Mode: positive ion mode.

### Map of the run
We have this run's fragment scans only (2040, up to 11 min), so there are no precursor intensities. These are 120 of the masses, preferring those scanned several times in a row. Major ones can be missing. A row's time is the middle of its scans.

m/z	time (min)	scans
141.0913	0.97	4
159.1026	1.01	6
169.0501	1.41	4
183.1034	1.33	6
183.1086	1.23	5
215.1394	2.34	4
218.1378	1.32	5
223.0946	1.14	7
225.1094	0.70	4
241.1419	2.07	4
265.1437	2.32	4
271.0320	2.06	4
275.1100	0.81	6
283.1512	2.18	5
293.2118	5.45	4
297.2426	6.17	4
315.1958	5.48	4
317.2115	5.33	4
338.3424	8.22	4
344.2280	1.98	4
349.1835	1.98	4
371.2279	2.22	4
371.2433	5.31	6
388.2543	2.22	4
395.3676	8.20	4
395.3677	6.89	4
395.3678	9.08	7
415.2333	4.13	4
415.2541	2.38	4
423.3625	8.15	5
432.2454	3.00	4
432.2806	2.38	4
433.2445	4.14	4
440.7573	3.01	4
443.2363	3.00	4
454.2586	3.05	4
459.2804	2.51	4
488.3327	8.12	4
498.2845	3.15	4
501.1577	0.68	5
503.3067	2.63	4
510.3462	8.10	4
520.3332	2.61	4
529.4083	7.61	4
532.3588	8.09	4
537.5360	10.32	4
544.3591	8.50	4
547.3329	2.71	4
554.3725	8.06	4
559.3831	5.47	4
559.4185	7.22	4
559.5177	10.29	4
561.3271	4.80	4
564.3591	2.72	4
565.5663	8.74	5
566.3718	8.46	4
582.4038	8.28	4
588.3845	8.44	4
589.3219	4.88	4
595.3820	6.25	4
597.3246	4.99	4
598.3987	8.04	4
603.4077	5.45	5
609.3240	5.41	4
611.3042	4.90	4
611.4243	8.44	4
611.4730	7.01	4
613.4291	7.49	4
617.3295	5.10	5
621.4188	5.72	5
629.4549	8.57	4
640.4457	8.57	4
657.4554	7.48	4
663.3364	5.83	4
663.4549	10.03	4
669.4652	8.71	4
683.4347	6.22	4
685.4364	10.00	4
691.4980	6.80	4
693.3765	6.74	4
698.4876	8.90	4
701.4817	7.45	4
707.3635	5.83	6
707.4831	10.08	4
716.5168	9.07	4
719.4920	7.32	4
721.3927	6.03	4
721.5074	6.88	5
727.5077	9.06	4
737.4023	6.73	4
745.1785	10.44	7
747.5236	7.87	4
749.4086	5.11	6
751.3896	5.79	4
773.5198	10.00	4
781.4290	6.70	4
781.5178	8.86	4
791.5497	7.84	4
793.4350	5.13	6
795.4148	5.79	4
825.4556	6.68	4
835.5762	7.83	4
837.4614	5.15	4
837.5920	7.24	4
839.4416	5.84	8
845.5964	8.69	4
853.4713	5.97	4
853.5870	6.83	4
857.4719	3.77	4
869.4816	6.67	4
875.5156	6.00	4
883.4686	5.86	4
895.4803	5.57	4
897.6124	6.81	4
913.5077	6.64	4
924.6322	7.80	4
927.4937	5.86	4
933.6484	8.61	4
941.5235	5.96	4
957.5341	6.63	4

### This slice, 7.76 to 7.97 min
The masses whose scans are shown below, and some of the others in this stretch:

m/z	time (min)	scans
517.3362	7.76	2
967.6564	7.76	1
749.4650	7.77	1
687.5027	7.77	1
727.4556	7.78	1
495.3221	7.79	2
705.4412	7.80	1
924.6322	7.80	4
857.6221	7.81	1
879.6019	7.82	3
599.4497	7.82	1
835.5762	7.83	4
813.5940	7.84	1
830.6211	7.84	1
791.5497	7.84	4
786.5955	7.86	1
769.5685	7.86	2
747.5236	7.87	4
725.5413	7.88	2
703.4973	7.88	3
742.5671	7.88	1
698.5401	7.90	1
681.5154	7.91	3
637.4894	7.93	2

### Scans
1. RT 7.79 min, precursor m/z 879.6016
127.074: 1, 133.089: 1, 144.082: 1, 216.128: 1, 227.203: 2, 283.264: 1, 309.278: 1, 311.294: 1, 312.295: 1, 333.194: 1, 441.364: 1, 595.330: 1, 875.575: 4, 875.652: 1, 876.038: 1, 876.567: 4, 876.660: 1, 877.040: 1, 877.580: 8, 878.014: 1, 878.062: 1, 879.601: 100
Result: Tentative composition C44H88NaO15+. Another ion of the same compound would help confirm this.

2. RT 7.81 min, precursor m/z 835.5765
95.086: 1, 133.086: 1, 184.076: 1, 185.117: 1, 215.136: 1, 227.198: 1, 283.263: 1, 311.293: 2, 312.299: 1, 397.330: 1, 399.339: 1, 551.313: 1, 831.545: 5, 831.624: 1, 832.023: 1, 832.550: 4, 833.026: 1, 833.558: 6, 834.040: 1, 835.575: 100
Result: Tentative composition C42H84NaO14+. Another ion of the same compound would help confirm this.

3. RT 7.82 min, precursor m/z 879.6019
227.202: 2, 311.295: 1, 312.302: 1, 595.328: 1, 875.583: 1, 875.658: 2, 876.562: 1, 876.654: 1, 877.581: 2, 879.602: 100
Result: Tentative composition C44H88NaO15+. Another ion of the same compound would help confirm this.

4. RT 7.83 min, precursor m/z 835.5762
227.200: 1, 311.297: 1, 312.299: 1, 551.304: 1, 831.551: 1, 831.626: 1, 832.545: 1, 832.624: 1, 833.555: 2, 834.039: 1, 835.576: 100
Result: Tentative composition C42H84NaO14+. Another ion of the same compound would help confirm this.

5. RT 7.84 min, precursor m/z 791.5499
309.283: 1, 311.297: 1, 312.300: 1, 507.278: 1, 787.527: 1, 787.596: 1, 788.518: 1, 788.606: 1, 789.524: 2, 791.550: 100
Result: Tentative composition C41H80N2O10P+. This scan alone may not settle the call.

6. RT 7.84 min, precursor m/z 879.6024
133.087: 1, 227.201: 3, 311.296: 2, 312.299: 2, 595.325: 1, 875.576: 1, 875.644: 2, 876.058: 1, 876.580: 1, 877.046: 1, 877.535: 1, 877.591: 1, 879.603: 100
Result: Tentative composition C44H88NaO15+. Another ion of the same compound would help confirm this.

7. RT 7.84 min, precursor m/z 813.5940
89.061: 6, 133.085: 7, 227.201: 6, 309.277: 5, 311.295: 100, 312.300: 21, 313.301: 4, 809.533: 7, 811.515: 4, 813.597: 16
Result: Tentatively CCCCCCCCCCCCCCCCCC(=O)OCCOCCOCCOCCOCCOCCOCCOCCOCCOCCOCCOCCO or a related isomer (C42H84O14, [M+H]+). This scan alone may not settle the call. Estimated probability 0.54.
Peak formulas, by exact mass:
- 227.201 C14H27O2+
- 309.277 C20H37O2+
- 311.295 C20H39O2+
- 813.597 C42H85O14+ (precursor)

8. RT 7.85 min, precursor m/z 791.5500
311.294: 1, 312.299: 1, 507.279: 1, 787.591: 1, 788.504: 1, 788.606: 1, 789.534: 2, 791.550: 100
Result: Tentative composition C41H80N2O10P+. This scan alone may not settle the call.

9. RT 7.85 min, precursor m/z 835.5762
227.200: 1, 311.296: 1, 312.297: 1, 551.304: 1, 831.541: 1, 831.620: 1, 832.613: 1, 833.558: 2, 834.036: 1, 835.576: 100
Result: Comes out with scan 7, and together they fit one molecule, C42H84O14, as [M+H]+ there and [M+Na]+ here. The ion is then C42H84NaO14+.

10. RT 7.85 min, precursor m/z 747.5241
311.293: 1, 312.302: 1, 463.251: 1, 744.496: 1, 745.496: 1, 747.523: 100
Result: Tentatively CCCCCCCCCCCCCCCCCC(=O)OCCOCCOCCOCCOCCOCCOCCOCCOCCOCCO or a related isomer (C38H76O12, [M+Na]+). Estimated probability 0.57.
Peak formulas, by exact mass:
- 311.293 C20H39O2+
- 463.251 C20H40NaO10+
- 747.523 C38H76NaO12+ (precursor)

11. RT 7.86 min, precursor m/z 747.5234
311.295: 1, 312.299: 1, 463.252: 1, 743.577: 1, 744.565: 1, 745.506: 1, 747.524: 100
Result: Tentatively CCCCCCCCCCCCCCCCCC(=O)OCCOCCOCCOCCOCCOCCOCCOCCOCCOCCO or a related isomer (C38H76O12, [M+Na]+).

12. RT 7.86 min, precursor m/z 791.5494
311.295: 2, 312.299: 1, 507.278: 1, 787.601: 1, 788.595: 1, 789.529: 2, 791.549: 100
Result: The ion is C40H80NaO13+. Another ion of the same compound would help confirm this.

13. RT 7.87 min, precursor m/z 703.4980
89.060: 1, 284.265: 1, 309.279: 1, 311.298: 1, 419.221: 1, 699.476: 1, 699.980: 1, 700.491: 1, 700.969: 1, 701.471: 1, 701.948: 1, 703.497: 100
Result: Tentative composition C36H72NaO11+. This scan alone may not settle the call.

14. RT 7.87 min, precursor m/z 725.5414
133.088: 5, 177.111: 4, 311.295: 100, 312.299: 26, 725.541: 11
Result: Elutes with scan 10, and together they fit one molecule, C38H76O12, as [M+Na]+ there and [M+H]+ here. Tentatively CCCCCCCCCCCCCCCCCC(=O)OCCOCCOCCOCCOCCOCCOCCOCCOCCOCCO or a related isomer (C38H76O12, [M+H]+). Estimated probability 0.58.
Peak formulas, by exact mass:
- 177.111 C8H17O4+
- 311.295 C20H39O2+
- 725.541 C38H77O12+ (precursor)

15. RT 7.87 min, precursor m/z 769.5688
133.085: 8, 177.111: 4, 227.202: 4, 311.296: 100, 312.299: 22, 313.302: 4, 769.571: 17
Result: The ion is C40H81O13+. This scan alone may not settle the call.

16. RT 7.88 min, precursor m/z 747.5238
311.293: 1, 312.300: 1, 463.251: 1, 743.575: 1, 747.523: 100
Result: Tentatively CCCCCCCCCCCCCCCCCC(=O)OCCOCCOCCOCCOCCOCCOCCOCCOCCOCCO or a related isomer (C38H76O12, [M+Na]+). Estimated probability 0.60.
Peak formulas, by exact mass:
- 311.293 C20H39O2+
- 463.251 C20H40NaO10+
- 747.523 C38H76NaO12+ (precursor)

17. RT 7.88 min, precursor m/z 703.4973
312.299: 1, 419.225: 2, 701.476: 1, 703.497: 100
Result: Tentatively CCCCCCCCCCCCCCCCCC(=O)OCCOCCOCCOCCOCCOCCOCCOCCOCCO or a related isomer (C36H72O11, [M+Na]+). Estimated probability 0.51. Likely class: Fatty Acyls.
Peak formulas, by exact mass:
- 419.225 C18H36NaO9+
- 703.497 C36H72NaO11+ (precursor)

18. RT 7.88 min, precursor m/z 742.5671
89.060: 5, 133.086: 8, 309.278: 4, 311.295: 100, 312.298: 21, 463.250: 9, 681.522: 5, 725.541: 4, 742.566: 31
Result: Elutes with scan 10, and together they fit one molecule, C38H76O12, as [M+Na]+ there and [M+NH4]+ here. Tentatively CCCCCCCCCCCCCCCCCC(=O)OCCOCCOCCOCCOCCOCCOCCOCCOCCOCCO or a related isomer (C38H76O12, [M+NH4]+). Estimated probability 0.68. Likely class: Fatty Acyls.
Peak formulas, by exact mass:
- 89.060 C4H9O2+
- 309.278 C20H37O2+
- 311.295 C20H39O2+
- 725.541 C38H77O12+ (NH3 lost)
- 742.566 C38H80NO12+ (precursor)

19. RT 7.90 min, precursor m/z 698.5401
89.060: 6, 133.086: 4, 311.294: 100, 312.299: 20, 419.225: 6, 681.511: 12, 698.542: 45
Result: Elutes with scan 17, and the two masses fit one molecule, C36H72O11, as [M+Na]+ there and [M+NH4]+ here. [M+NH4]+ of C36H72O11; probably CCCCCCCCCCCCCCCCCC(=O)OCCOCCOCCOCCOCCOCCOCCOCCOCCO or a near isomer. Estimated probability 0.70. Likely class: Fatty Acyls.
Peak formulas, by exact mass:
- 89.060 C4H9O2+
- 311.294 C20H39O2+
- 681.511 C36H73O11+ (NH3 lost)
- 698.542 C36H76NO11+ (precursor)

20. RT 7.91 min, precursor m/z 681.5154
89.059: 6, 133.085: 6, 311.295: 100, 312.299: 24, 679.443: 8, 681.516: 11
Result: Elutes with scan 19, and the two masses fit one molecule, C36H72O11, as [M+NH4]+ there and [M+H]+ here. The ion is then C36H73O11+.
Peak formulas, by exact mass:
- 89.059 C4H9O2+
- 311.295 C20H39O2+
- 681.516 C36H73O11+ (precursor)
Structure candidates for C36H72O11 [M+H]+, most likely first:
- CCCCCCCCCCCCCCCCCC(=O)OCCOCCOCCOCCOCCOCCOCCOCCOCCO: 0.28
- other: 0.72

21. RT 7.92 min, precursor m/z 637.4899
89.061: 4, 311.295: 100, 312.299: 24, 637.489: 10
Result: Tentatively CCCCCCCCCCCCCCCCCC(=O)OCCOCCOCCOCCOCCOCCOCCOCCO or a related isomer (C34H68O10, [M+H]+). Estimated probability 0.64. Likely class: Fatty Acyls.
Peak formulas, by exact mass:
- 311.295 C20H39O2+
- 637.489 C34H69O10+ (precursor)

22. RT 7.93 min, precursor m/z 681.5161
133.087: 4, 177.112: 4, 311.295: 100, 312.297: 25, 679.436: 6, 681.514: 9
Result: Elutes with scan 19, and the two masses fit one molecule, C36H72O11, as [M+NH4]+ there and [M+H]+ here. That would make the ion C36H73O11+.
Peak formulas, by exact mass:
- 177.112 C8H17O4+
- 311.295 C20H39O2+
- 681.514 C36H73O11+ (precursor)
Structure candidates for C36H72O11 [M+H]+, most likely first:
- CCCCCCCCCCCCCCCCCC(=O)OCCOCCOCCOCCOCCOCCOCCOCCOCCO: 0.28
- other: 0.72

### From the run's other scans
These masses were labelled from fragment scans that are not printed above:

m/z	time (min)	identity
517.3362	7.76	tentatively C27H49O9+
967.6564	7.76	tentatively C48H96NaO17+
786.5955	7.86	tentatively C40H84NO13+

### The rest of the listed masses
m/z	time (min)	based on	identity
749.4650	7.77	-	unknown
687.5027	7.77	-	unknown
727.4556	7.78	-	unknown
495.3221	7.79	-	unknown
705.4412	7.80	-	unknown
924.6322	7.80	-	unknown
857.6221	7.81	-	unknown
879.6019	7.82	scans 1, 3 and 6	tentatively C44H88NaO15+
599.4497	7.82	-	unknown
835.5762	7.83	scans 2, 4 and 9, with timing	probably [M+Na]+ of the molecule that gives 813.5940 (C42H84O14), usually a lab contaminant
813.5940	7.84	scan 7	tentatively CCCCCCCCCCCCCCCCCC(=O)OCCOCCOCCOCCOCCOCCOCCOCCOCCOCCOCCOCCO or an isomer, C42H84O14 [M+H]+, usually a lab contaminant
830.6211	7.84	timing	probably [M+NH4]+ of the molecule that gives 813.5940 (C42H84O14), usually a lab contaminant
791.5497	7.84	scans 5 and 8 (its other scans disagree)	tentatively C41H80N2O10P+
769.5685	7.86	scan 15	probably C40H81O13+
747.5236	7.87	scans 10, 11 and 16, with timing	probably [M+Na]+ of the molecule that gives 725.5413 (C38H76O12), usually a lab contaminant
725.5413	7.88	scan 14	tentatively CCCCCCCCCCCCCCCCCC(=O)OCCOCCOCCOCCOCCOCCOCCOCCOCCOCCO or an isomer, C38H76O12 [M+H]+, usually a lab contaminant
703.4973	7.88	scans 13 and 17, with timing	probably [M+Na]+ of the molecule that gives 698.5401 (C36H72O11), usually a lab contaminant
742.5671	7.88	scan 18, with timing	probably [M+NH4]+ of the molecule that gives 725.5413 (C38H76O12), usually a lab contaminant
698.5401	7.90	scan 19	likely CCCCCCCCCCCCCCCCCC(=O)OCCOCCOCCOCCOCCOCCOCCOCCOCCO or an isomer, C36H72O11 [M+NH4]+, usually a lab contaminant
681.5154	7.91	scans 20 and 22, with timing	probably [M+H]+ of the molecule that gives 698.5401 (C36H72O11), usually a lab contaminant
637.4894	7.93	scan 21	tentatively CCCCCCCCCCCCCCCCCC(=O)OCCOCCOCCOCCOCCOCCOCCOCCO or an isomer, C34H68O10 [M+H]+, usually a lab contaminant

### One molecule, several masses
- At 7.84 min, 3 masses probably come from one molecule, tentatively CCCCCCCCCCCCCCCCCC(=O)OCCOCCOCCOCCOCCOCCOCCOCCOCCOCCOCCOCCO or an isomer (C42H84O14), usually a lab contaminant: 813.5940 [M+H]+, 835.5762 [M+Na]+ and 830.6211 [M+NH4]+.
- At 7.88 min, 3 masses probably come from one molecule, tentatively CCCCCCCCCCCCCCCCCC(=O)OCCOCCOCCOCCOCCOCCOCCOCCOCCOCCO or an isomer (C38H76O12), usually a lab contaminant: 725.5413 [M+H]+, 747.5236 [M+Na]+ and 742.5671 [M+NH4]+.
- At 7.90 min, 3 masses probably come from one molecule, likely CCCCCCCCCCCCCCCCCC(=O)OCCOCCOCCOCCOCCOCCOCCOCCOCCO or an isomer (C36H72O11), usually a lab contaminant: 698.5401 [M+NH4]+, 681.5154 [M+H]+ and 703.4973 [M+Na]+.